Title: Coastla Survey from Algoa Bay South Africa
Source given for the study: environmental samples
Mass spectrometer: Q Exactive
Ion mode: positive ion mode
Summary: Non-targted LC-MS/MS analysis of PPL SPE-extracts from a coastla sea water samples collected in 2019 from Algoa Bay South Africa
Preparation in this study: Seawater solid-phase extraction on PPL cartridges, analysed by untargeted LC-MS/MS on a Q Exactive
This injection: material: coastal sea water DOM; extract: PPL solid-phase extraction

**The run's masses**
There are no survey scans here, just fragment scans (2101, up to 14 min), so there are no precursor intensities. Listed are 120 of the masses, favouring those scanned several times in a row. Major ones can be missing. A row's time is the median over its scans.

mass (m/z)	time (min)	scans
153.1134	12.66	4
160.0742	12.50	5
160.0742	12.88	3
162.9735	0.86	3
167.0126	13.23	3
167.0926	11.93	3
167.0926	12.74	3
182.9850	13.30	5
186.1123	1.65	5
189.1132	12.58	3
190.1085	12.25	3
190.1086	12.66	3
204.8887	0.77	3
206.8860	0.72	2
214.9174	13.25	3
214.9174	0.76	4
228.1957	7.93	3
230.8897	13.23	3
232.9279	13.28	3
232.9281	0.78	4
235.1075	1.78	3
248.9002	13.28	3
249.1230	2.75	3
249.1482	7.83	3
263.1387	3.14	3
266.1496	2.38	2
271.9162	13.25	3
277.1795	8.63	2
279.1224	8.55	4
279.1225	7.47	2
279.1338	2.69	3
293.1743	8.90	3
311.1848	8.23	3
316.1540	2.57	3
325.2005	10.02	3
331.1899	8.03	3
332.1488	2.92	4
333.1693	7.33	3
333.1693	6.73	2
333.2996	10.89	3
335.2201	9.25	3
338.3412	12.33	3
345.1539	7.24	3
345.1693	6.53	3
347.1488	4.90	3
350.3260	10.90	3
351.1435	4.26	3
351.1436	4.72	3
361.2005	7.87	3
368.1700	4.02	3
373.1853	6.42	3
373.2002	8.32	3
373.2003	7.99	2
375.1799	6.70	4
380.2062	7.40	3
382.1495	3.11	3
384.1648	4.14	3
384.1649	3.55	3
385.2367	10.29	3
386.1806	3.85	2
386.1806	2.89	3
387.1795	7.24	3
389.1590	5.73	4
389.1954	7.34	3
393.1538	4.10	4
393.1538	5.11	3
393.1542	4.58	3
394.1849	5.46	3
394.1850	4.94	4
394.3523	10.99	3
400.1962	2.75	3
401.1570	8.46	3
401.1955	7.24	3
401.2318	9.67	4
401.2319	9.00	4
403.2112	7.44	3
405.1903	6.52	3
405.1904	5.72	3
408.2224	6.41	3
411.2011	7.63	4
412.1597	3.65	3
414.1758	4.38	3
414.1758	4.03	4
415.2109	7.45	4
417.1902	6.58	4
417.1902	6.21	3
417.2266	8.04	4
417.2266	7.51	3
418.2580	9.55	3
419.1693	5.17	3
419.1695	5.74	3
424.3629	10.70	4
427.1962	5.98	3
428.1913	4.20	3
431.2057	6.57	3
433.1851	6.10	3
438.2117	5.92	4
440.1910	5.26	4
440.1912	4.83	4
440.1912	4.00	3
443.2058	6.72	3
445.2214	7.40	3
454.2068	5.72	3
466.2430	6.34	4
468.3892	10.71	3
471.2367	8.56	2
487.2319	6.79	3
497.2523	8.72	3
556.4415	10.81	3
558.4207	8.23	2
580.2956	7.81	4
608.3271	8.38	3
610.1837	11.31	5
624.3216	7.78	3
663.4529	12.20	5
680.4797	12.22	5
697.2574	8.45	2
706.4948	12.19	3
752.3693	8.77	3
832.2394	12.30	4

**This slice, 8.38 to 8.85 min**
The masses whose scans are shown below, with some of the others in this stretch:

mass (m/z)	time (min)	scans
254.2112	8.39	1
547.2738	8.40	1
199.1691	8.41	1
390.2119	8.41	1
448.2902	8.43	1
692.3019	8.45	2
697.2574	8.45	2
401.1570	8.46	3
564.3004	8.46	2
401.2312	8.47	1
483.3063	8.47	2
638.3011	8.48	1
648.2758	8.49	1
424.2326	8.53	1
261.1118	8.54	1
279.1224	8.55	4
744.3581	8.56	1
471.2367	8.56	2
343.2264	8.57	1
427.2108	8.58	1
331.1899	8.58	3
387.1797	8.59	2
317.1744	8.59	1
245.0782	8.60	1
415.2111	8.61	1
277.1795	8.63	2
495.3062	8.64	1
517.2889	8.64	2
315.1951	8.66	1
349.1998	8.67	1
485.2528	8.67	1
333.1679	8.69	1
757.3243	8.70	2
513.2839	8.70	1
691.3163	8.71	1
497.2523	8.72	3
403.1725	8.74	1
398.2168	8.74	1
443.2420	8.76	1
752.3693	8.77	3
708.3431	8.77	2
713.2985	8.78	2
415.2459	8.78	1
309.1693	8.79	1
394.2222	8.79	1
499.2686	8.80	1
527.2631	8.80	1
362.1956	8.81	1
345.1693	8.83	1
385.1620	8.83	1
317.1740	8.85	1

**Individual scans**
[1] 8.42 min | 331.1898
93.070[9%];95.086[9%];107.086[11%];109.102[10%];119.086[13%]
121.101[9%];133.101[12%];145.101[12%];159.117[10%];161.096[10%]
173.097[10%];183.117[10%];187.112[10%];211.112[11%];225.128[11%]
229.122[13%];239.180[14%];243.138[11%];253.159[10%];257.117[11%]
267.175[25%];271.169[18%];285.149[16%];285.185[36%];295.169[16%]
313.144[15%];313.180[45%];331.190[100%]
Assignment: Composition C20H27O4+; not identified further.
Fragment ions:
m/z 331.190 precursor
m/z 313.180 C20H25O3+ (loss of H2O)
m/z 295.169 C20H23O2+ (loss of 2 H2O)
m/z 285.185 C19H25O2+ (loss of CH2O2)
m/z 285.149 C18H21O3+ (loss of C2H6O)
m/z 271.169 C18H23O2+ (loss of C2H4O2)
m/z 267.175 C19H23O+ (loss of CH2O2 + H2O)
m/z 253.159 C18H21O+ (loss of C2H6O3)
m/z 243.138 C16H19O2+ (loss of C4H8O2)
m/z 239.180 C18H23+ (loss of C2H4O4)
m/z 225.128 C16H17O+
m/z 211.112 C15H15O+
m/z 187.112 C13H15O+
m/z 183.117 C14H15+
m/z 173.097 C12H13O+
m/z 161.096 C11H13O+
m/z 159.117 C12H15+
m/z 145.101 C11H13+
m/z 133.101 C10H13+
m/z 121.101 C9H13+
m/z 119.086 C9H11+
m/z 109.102 C8H13+
m/z 107.086 C8H11+
m/z 95.086 C7H11+
m/z 93.070 C7H9+

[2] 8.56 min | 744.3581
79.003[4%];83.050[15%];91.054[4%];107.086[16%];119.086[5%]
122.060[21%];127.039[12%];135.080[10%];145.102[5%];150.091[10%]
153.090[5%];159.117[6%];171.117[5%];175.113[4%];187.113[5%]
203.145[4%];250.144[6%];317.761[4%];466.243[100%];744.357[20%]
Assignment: Fragments with one fitting formula: 159.117 C12H15+, 150.091 C9H12NO+, 145.102 C11H13+, 135.080 C9H11O+, 127.039 C6H7O3+, 122.060 C7H8NO+, 107.086 C8H11+.

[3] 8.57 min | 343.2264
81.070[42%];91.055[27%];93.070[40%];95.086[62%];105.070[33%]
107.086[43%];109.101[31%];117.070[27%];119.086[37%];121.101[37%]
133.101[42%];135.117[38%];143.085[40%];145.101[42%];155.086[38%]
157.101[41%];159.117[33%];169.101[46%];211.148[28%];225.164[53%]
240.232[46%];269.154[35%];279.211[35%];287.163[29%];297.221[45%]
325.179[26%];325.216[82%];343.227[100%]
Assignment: [M+H-H2O]+ of C22H32O4, probably Iloprost, CC#CCC(C)C(O)C=CC1C(O)CC2CC(=CCCCC(=O)O)CC21.
Fragment ions:
m/z 343.227 precursor
m/z 325.216 C22H29O2+ (loss of H2O)
m/z 297.221 C21H29O+ (loss of CH2O2)
m/z 279.211 C21H27+ (loss of CH2O2 + H2O)
m/z 269.154 C18H21O2+ (loss of C4H10O)
m/z 225.164 C17H21+
m/z 211.148 C16H19+
m/z 169.101 C13H13+
m/z 159.117 C12H15+
m/z 157.101 C12H13+
m/z 155.086 C12H11+
m/z 145.101 C11H13+
m/z 143.085 C11H11+
m/z 135.117 C10H15+
m/z 133.101 C10H13+
m/z 121.101 C9H13+
m/z 119.086 C9H11+
m/z 117.070 C9H9+
m/z 109.101 C8H13+
m/z 107.086 C8H11+
m/z 105.070 C8H9+
m/z 95.086 C7H11+
m/z 93.070 C7H9+
m/z 91.055 C7H7+
m/z 81.070 C6H9+ (piece *C(C)CC#CC)
Possible structures (probability):
Iloprost, CC#CCC(C)C(O)C=CC1C(O)CC2CC(=CCCCC(=O)O)CC21 as [M+H-H2O]+ (0.77)
CC12CCC3C(CC(O)C45CC4CCC35C)C1CCC21C=CC(=O)O1 as [M+H]+ (0.06)
something else (0.17)

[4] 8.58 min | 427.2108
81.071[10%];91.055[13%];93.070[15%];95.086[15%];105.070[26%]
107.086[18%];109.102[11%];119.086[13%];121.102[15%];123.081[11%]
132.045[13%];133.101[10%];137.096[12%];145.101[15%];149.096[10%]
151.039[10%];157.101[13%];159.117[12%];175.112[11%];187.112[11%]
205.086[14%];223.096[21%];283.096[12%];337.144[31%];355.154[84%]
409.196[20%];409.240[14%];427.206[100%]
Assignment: Fragments with one fitting formula: 159.117 C12H15+, 157.101 C12H13+, 149.096 C10H13O+, 145.101 C11H13+, 137.096 C9H13O+, 133.101 C10H13+, 123.081 C8H11O+, 121.102 C9H13+, 119.086 C9H11+, 109.102 C8H13+, 107.086 C8H11+, 105.070 C8H9+, 95.086 C7H11+, 93.070 C7H9+. Ranked ion formulas (unconfirmed): C17H35N2O8S+ 0.08. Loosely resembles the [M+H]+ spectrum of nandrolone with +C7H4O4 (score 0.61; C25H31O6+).

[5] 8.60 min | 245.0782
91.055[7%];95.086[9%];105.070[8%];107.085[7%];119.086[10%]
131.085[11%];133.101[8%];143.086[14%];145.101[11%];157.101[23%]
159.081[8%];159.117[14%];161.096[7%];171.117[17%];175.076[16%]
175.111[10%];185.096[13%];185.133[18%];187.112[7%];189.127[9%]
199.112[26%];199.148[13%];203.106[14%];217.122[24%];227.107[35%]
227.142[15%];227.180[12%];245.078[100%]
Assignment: Ion formula probably C12H14NaO4+.

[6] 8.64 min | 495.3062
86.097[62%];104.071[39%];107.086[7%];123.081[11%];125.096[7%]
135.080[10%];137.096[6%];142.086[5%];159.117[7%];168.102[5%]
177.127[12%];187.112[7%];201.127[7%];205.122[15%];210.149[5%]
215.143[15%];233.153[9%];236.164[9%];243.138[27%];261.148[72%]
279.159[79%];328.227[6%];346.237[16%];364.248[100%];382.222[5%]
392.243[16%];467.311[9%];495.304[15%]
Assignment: Ranked ion formulas (unconfirmed): C26H43N2O7+ 0.68. Under C26H43N2O7+: assigned ions: 392.243 C22H34NO5+, 382.222 C20H32NO6+, 364.248 C21H34NO4+, 346.237 C21H32NO3+, 328.227 C21H30NO2+, 279.159 C16H23O4+, 261.148 C16H21O3+, 243.138 C16H19O2+, 236.164 C14H22NO2+, 233.153 C15H21O2+, 215.143 C15H19O+, 210.149 C12H20NO2+, 205.122 C13H17O2+, 201.127 C14H17O+, 187.112 C13H15O+, 177.127 C12H17O+, 168.102 C9H14NO2+, 159.117 C12H15+, 142.086 C7H12NO2+, 137.096 C9H13O+, 135.080 C9H11O+, 125.096 C8H13O+, 123.081 C8H11O+, 107.086 C8H11+, 104.071 C4H10NO2+, 86.097 C5H12N+.

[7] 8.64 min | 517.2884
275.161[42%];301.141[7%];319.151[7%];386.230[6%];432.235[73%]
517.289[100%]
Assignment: Ranked ion formulas (unconfirmed): C26H42N2NaO7+ 0.19.

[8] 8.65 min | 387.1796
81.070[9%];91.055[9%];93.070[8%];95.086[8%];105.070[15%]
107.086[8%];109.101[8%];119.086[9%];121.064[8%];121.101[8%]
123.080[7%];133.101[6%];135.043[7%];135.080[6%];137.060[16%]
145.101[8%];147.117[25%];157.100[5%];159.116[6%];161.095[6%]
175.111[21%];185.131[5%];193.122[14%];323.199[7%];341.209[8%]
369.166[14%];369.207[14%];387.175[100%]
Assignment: Fragments with one fitting formula: 147.117 C11H15+, 145.101 C11H13+, 119.086 C9H11+, 109.101 C8H13+, 107.086 C8H11+, 105.070 C8H9+, 95.086 C7H11+, 93.070 C7H9+, 91.055 C7H7+, 81.070 C6H9+.

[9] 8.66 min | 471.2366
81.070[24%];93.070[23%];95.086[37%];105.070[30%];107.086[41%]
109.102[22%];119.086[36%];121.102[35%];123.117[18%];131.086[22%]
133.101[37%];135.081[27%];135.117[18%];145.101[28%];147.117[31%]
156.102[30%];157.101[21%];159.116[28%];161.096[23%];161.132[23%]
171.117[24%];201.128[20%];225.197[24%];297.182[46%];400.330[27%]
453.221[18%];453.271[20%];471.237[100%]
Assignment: Ion formula probably C27H35O7+.
Fragment ions:
m/z 471.237 precursor
m/z 201.128 C14H17O+
m/z 171.117 C13H15+
m/z 161.132 C12H17+
m/z 161.096 C11H13O+
m/z 159.116 C12H15+
m/z 157.101 C12H13+
m/z 147.117 C11H15+
m/z 145.101 C11H13+
m/z 135.117 C10H15+
m/z 135.081 C9H11O+
m/z 133.101 C10H13+
m/z 131.086 C10H11+
m/z 123.117 C9H15+
m/z 121.102 C9H13+
m/z 119.086 C9H11+
m/z 109.102 C8H13+
m/z 107.086 C8H11+
m/z 105.070 C8H9+
m/z 95.086 C7H11+
m/z 93.070 C7H9+
m/z 81.070 C6H9+

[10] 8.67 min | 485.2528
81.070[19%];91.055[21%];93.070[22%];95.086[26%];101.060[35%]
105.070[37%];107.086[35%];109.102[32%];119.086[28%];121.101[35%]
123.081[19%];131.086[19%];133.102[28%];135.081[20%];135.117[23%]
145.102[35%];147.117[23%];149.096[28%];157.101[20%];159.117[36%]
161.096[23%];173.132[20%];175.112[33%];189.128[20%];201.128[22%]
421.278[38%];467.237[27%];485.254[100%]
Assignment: Ion C28H37O7+, likely [M+H]+ of C28H36O7; structure open.
Fragment ions:
m/z 485.254 precursor
m/z 201.128 C14H17O+
m/z 189.128 C13H17O+
m/z 175.112 C12H15O+
m/z 173.132 C13H17+
m/z 161.096 C11H13O+
m/z 159.117 C12H15+
m/z 157.101 C12H13+
m/z 149.096 C10H13O+
m/z 147.117 C11H15+
m/z 145.102 C11H13+
m/z 135.117 C10H15+
m/z 135.081 C9H11O+
m/z 133.102 C10H13+
m/z 131.086 C10H11+
m/z 123.081 C8H11O+
m/z 121.101 C9H13+
m/z 119.086 C9H11+
m/z 109.102 C8H13+
m/z 107.086 C8H11+
m/z 105.070 C8H9+
m/z 101.060 C5H9O2+
m/z 95.086 C7H11+
m/z 93.070 C7H9+
m/z 91.055 C7H7+
m/z 81.070 C6H9+
Possible structures for C28H36O7 [M+H]+ (probability):
Gedunol, CC(=O)OC1CC2C(C)(C)C(O)C=CC2(C)C2CCC3(C)C(c4ccoc4)OC(=O)C4OC43C12C (0.15)
something else (0.85)

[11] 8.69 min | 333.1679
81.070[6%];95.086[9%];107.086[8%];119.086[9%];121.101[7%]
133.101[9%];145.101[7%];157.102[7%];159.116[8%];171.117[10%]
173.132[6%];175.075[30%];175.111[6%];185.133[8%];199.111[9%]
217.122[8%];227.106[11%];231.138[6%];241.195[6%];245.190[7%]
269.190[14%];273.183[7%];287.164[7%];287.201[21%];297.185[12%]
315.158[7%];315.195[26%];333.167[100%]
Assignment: Ion formula probably C17H26NaO5+. This scan alone may not settle the call.
Fragment ions:
m/z 333.167 precursor
m/z 315.158 C17H24NaO4+ (loss of H2O)
m/z 231.138 C15H19O2+
m/z 227.106 C15H15O2+
m/z 217.122 C14H17O2+
m/z 199.111 C14H15O+
m/z 185.133 C14H17+
m/z 175.111 C12H15O+
m/z 175.075 C11H11O2+
m/z 173.132 C13H17+
m/z 171.117 C13H15+
m/z 159.116 C12H15+
m/z 157.102 C12H13+
m/z 145.101 C11H13+
m/z 133.101 C10H13+
m/z 121.101 C9H13+
m/z 119.086 C9H11+
m/z 107.086 C8H11+
m/z 95.086 C7H11+
m/z 81.070 C6H9+

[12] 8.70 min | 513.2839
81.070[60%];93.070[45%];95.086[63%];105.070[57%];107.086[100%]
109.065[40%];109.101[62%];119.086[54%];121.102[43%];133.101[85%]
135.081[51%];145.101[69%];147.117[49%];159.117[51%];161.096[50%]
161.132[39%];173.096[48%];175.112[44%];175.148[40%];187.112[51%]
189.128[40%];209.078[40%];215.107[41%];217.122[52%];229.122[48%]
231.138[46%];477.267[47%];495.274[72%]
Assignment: Composition C30H41O7+; not identified further.
Fragment ions:
m/z 495.274 C30H39O6+ (loss of H2O)
m/z 231.138 C15H19O2+
m/z 229.122 C15H17O2+
m/z 217.122 C14H17O2+
m/z 215.107 C14H15O2+
m/z 189.128 C13H17O+
m/z 187.112 C13H15O+
m/z 175.148 C13H19+
m/z 175.112 C12H15O+
m/z 173.096 C12H13O+
m/z 161.132 C12H17+
m/z 161.096 C11H13O+
m/z 159.117 C12H15+
m/z 147.117 C11H15+
m/z 145.101 C11H13+
m/z 135.081 C9H11O+
m/z 133.101 C10H13+
m/z 121.102 C9H13+
m/z 119.086 C9H11+
m/z 109.101 C8H13+
m/z 109.065 C7H9O+
m/z 107.086 C8H11+
m/z 105.070 C8H9+
m/z 95.086 C7H11+
m/z 93.070 C7H9+
m/z 81.070 C6H9+

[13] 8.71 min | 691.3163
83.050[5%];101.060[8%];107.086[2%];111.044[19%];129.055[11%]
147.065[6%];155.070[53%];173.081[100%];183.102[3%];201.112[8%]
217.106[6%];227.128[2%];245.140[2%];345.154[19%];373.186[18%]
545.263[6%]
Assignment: Ion formula probably C32H51O16+.
Fragment ions:
m/z 373.186 C18H29O8+
m/z 345.154 C16H25O8+
m/z 201.112 C10H17O4+
m/z 173.081 C8H13O4+
m/z 155.070 C8H11O3+
m/z 147.065 C6H11O4+
m/z 129.055 C6H9O3+
m/z 111.044 C6H7O2+
m/z 101.060 C5H9O2+
m/z 83.050 C5H7O+

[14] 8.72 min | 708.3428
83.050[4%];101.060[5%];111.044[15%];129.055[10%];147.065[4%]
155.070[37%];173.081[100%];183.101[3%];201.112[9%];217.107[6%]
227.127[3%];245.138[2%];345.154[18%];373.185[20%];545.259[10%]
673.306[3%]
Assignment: Ion C32H54NO16+, likely [M+NH4]+ of C32H50O16; structure open. Class: Carboxylic acids and derivatives.
Fragment ions:
m/z 545.259 C26H41O12+
m/z 373.185 C18H29O8+
m/z 345.154 C16H25O8+
m/z 217.107 C10H17O5+
m/z 201.112 C10H17O4+
m/z 173.081 C8H13O4+
m/z 155.070 C8H11O3+
m/z 129.055 C6H9O3+
m/z 111.044 C6H7O2+
m/z 101.060 C5H9O2+

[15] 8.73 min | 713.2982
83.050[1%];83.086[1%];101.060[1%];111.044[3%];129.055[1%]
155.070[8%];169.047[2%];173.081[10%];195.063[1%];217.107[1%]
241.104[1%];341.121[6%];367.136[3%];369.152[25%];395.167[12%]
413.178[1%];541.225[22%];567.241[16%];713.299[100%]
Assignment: Appears at about the same time as scan 14, and the two masses fit one molecule, C32H50O16, as [M+NH4]+ there and [M+Na]+ here. The ion is then C32H50NaO16+.
Fragment ions:
m/z 713.299 precursor
m/z 567.241 C26H40NaO12+
m/z 541.225 C24H38NaO12+
m/z 413.178 C18H30NaO9+
m/z 395.167 C18H28NaO8+
m/z 369.152 C16H26NaO8+
m/z 367.136 C16H24NaO8+
m/z 341.121 C14H22NaO8+
m/z 195.063 C8H12NaO4+
m/z 173.081 C8H13O4+
m/z 169.047 C6H10NaO4+
m/z 155.070 C8H11O3+
m/z 129.055 C6H9O3+
m/z 111.044 C6H7O2+
m/z 83.050 C5H7O+

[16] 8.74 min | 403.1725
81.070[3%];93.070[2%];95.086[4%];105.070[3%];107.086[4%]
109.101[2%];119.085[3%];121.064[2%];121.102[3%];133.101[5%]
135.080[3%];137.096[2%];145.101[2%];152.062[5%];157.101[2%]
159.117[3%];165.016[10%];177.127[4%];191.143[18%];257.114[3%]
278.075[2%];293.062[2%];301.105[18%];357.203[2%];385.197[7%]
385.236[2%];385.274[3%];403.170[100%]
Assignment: Fragments with one fitting formula: 159.117 C12H15+, 135.080 C9H11O+, 133.101 C10H13+, 121.102 C9H13+, 119.085 C9H11+, 109.101 C8H13+, 107.086 C8H11+, 105.070 C8H9+, 95.086 C7H11+, 93.070 C7H9+, 81.070 C6H9+.

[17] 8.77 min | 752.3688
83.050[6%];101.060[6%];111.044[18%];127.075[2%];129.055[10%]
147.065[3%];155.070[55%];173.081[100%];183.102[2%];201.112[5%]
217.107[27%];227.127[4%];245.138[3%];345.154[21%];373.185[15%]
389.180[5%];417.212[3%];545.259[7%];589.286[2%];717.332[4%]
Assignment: Ion C34H58NO17+, likely [M+NH4]+ of C34H54O17; structure open. Class: Carboxylic acids and derivatives.
Fragment ions:
m/z 717.332 C34H53O16+ (loss of H2O + NH3)
m/z 545.259 C26H41O12+
m/z 389.180 C18H29O9+
m/z 373.185 C18H29O8+
m/z 345.154 C16H25O8+
m/z 217.107 C10H17O5+
m/z 201.112 C10H17O4+
m/z 173.081 C8H13O4+
m/z 155.070 C8H11O3+
m/z 129.055 C6H9O3+
m/z 111.044 C6H7O2+
m/z 101.060 C5H9O2+
m/z 83.050 C5H7O+

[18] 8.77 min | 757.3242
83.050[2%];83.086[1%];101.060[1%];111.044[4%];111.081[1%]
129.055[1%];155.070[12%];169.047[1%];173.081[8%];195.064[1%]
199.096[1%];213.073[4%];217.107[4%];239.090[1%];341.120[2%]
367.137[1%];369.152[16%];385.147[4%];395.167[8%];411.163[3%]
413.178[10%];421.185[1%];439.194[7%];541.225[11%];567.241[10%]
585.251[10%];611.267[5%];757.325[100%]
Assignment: Comes out with scan 17, and together they fit one molecule, C34H54O17, as [M+NH4]+ there and [M+Na]+ here. So this ion is probably C34H54NaO17+.
Fragment ions:
m/z 757.325 precursor
m/z 611.267 C28H44NaO13+
m/z 567.241 C26H40NaO12+
m/z 541.225 C24H38NaO12+
m/z 439.194 C20H32NaO9+
m/z 421.185 C20H30NaO8+
m/z 413.178 C18H30NaO9+
m/z 411.163 C18H28NaO9+
m/z 395.167 C18H28NaO8+
m/z 385.147 C16H26NaO9+
m/z 369.152 C16H26NaO8+
m/z 367.137 C16H24NaO8+
m/z 341.120 C14H22NaO8+
m/z 239.090 C10H16NaO5+
m/z 217.107 C10H17O5+
m/z 213.073 C8H14NaO5+
m/z 195.064 C8H12NaO4+
m/z 173.081 C8H13O4+
m/z 169.047 C6H10NaO4+
m/z 155.070 C8H11O3+
m/z 129.055 C6H9O3+
m/z 111.081 C7H11O+
m/z 111.044 C6H7O2+
m/z 101.060 C5H9O2+
m/z 83.086 C6H11+
m/z 83.050 C5H7O+

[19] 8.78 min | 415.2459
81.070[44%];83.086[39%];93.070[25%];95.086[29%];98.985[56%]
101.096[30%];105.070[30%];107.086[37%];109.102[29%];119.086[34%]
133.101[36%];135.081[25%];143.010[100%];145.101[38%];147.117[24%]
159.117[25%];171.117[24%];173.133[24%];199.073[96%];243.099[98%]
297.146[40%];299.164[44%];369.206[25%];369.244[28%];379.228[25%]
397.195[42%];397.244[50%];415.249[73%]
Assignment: [M+H]+ of C18H39O8P; probably bis(2-butoxyethyl) 2-(3-hydroxybutoxy)ethyl phosphate, CCCCOCCOP(=O)(OCCOCCCC)OCCOCCC(C)O or a near isomer.
Fragment ions:
m/z 415.249 precursor
m/z 297.146 C12H26O6P+
m/z 243.099 C8H20O6P+
m/z 199.073 C6H16O5P+
m/z 173.133 C13H17+
m/z 171.117 C13H15+
m/z 159.117 C12H15+
m/z 147.117 C11H15+
m/z 145.101 C11H13+
m/z 143.010 C2H8O5P+
m/z 135.081 C9H11O+
m/z 133.101 C10H13+
m/z 119.086 C9H11+
m/z 109.102 C8H13+
m/z 107.086 C8H11+
m/z 105.070 C8H9+
m/z 101.096 C6H13O+
m/z 98.985 H4O4P+
m/z 95.086 C7H11+
m/z 93.070 C7H9+
m/z 83.086 C6H11+
m/z 81.070 C6H9+

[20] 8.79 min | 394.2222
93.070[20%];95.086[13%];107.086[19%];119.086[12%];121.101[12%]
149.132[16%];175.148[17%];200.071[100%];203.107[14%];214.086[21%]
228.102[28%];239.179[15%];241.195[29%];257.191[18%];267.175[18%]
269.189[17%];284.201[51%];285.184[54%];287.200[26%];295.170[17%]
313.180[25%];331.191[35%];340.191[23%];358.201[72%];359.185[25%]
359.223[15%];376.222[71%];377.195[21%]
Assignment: Ion C21H32NO6+, likely [M+H]+ of C21H31NO6; structure open.
Fragment ions:
m/z 359.185 C21H27O5+ (loss of H2O + NH3)
m/z 358.201 C21H28NO4+ (loss of 2 H2O)
m/z 340.191 C21H26NO3+ (loss of 3 H2O)
m/z 331.191 C20H27O4+ (loss of CH5NO2)
m/z 313.180 C20H25O3+
m/z 295.170 C20H23O2+
m/z 287.200 C19H27O2+
m/z 285.184 C19H25O2+
m/z 284.201 C19H26NO+
m/z 267.175 C19H23O+
m/z 257.191 C18H25O+
m/z 241.195 C18H25+
m/z 214.086 C13H12NO2+
m/z 203.107 C13H15O2+
m/z 200.071 C12H10NO2+
m/z 175.148 C13H19+
m/z 149.132 C11H17+
m/z 121.101 C9H13+
m/z 119.086 C9H11+
m/z 107.086 C8H11+
m/z 95.086 C7H11+
m/z 93.070 C7H9+

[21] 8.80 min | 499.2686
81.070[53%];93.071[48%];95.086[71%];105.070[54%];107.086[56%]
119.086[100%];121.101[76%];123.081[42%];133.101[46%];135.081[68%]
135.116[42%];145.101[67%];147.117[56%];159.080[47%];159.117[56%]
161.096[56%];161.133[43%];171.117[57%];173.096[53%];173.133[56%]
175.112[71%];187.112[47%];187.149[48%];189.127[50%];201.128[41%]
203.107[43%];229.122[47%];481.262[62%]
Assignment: Ion formula probably C29H39O7+.
Fragment ions:
m/z 229.122 C15H17O2+
m/z 203.107 C13H15O2+
m/z 201.128 C14H17O+
m/z 189.127 C13H17O+
m/z 187.149 C14H19+
m/z 187.112 C13H15O+
m/z 175.112 C12H15O+
m/z 173.133 C13H17+
m/z 173.096 C12H13O+
m/z 171.117 C13H15+
m/z 161.133 C12H17+
m/z 161.096 C11H13O+
m/z 159.117 C12H15+
m/z 159.080 C11H11O+
m/z 147.117 C11H15+
m/z 145.101 C11H13+
m/z 135.116 C10H15+
m/z 135.081 C9H11O+
m/z 133.101 C10H13+
m/z 123.081 C8H11O+
m/z 121.101 C9H13+
m/z 119.086 C9H11+
m/z 107.086 C8H11+
m/z 105.070 C8H9+
m/z 95.086 C7H11+
m/z 93.071 C7H9+
m/z 81.070 C6H9+

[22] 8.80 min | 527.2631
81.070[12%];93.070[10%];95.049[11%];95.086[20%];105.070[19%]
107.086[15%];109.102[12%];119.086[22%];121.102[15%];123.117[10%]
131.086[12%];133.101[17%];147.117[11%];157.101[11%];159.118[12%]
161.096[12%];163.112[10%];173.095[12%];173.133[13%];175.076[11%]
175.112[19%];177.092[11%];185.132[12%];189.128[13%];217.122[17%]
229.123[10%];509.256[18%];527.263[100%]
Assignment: Ion C30H39O8+, likely [M+H]+ of C30H38O8; structure open.
Fragment ions:
m/z 527.263 precursor
m/z 229.123 C15H17O2+
m/z 217.122 C14H17O2+
m/z 189.128 C13H17O+
m/z 185.132 C14H17+
m/z 177.092 C11H13O2+
m/z 175.112 C12H15O+
m/z 175.076 C11H11O2+
m/z 173.133 C13H17+
m/z 163.112 C11H15O+
m/z 161.096 C11H13O+
m/z 159.118 C12H15+
m/z 157.101 C12H13+
m/z 147.117 C11H15+
m/z 133.101 C10H13+
m/z 131.086 C10H11+
m/z 123.117 C9H15+
m/z 121.102 C9H13+
m/z 119.086 C9H11+
m/z 109.102 C8H13+
m/z 107.086 C8H11+
m/z 105.070 C8H9+
m/z 95.086 C7H11+
m/z 95.049 C6H7O+
m/z 93.070 C7H9+
m/z 81.070 C6H9+

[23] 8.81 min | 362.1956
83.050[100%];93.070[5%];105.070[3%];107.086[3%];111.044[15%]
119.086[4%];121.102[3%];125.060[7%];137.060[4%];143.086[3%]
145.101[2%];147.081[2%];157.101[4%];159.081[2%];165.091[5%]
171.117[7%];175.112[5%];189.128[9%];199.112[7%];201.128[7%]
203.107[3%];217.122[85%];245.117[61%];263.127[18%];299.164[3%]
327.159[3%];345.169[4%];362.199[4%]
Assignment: Composition C20H28NO5+; not identified further. Class: Prenol lipids.
Fragment ions:
m/z 362.199 precursor
m/z 345.169 C20H25O5+ (loss of NH3)
m/z 263.127 C15H19O4+ (loss of C5H9NO)
m/z 245.117 C15H17O3+
m/z 217.122 C14H17O2+
m/z 201.128 C14H17O+
m/z 199.112 C14H15O+
m/z 189.128 C13H17O+
m/z 175.112 C12H15O+
m/z 171.117 C13H15+
m/z 165.091 C10H13O2+
m/z 125.060 C7H9O2+
m/z 111.044 C6H7O2+
m/z 93.070 C7H9+
m/z 83.050 C5H7O+

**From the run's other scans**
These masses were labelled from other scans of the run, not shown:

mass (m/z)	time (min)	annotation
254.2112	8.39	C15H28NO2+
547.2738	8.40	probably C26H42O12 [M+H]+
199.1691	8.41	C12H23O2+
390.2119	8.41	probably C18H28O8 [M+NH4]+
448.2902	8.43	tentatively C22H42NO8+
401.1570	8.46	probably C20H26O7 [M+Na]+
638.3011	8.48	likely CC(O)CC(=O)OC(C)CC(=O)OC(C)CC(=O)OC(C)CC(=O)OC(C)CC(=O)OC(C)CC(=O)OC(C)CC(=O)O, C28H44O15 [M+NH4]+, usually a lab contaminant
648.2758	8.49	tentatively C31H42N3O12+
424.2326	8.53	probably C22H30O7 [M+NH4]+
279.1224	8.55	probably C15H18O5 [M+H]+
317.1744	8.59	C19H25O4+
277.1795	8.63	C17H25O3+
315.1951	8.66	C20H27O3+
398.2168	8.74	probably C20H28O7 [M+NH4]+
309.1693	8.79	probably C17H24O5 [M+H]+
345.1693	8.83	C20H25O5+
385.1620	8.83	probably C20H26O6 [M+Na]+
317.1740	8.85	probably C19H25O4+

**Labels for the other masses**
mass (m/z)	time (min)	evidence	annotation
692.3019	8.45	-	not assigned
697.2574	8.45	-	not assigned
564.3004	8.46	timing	probably [M+NH4]+ of the molecule that gives 547.2738 (C26H42O12)
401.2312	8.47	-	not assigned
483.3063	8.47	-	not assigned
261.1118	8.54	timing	probably [M+H-H2O]+ of the molecule that gives 279.1224 (C15H18O5)
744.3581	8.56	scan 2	not assigned
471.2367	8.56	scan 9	tentatively C27H35O7+
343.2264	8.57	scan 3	likely Iloprost, C22H32O4 [M+H-H2O]+
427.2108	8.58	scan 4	not assigned
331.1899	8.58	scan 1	C20H27O4+
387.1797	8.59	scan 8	not assigned
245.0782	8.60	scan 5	tentatively C12H14NaO4+
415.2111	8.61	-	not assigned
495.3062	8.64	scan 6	not assigned
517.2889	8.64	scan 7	not assigned
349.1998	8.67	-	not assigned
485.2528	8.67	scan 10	probably C28H36O7 [M+H]+
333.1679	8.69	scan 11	tentatively C17H26NaO5+
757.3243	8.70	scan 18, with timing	probably [M+Na]+ of the molecule that gives 752.3693 (C34H54O17)
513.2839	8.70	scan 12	C30H41O7+
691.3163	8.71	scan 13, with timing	probably [M+H]+ of the molecule that gives 708.3431 (C32H50O16)
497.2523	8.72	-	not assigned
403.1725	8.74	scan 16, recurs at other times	not assigned (perhaps background, or a peak's tail)
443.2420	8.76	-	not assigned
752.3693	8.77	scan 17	probably C34H54O17 [M+NH4]+
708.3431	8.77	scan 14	probably C32H50O16 [M+NH4]+
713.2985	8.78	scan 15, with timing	probably [M+Na]+ of the molecule that gives 708.3431 (C32H50O16)
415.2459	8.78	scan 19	likely bis(2-butoxyethyl) 2-(3-hydroxybutoxy)ethyl phosphate or an isomer, C18H39O8P [M+H]+, usually a lab contaminant
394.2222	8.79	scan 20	probably C21H31NO6 [M+H]+
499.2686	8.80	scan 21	tentatively C29H39O7+
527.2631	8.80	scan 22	probably C30H38O8 [M+H]+
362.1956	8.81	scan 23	C20H28NO5+

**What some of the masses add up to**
- At 8.40 min, 2 masses probably come from one molecule, C26H42O12: 547.2738 [M+H]+ and 564.3004 [M+NH4]+.
- At 8.55 min, 2 masses probably come from one molecule, C15H18O5: 279.1224 [M+H]+ and 261.1118 [M+H-H2O]+.
- At 8.77 min, 2 masses probably come from one molecule, C34H54O17: 752.3693 [M+NH4]+ and 757.3243 [M+Na]+.
- At 8.77 min, 3 masses probably come from one molecule, C32H50O16: 708.3431 [M+NH4]+, 691.3163 [M+H]+ and 713.2985 [M+Na]+.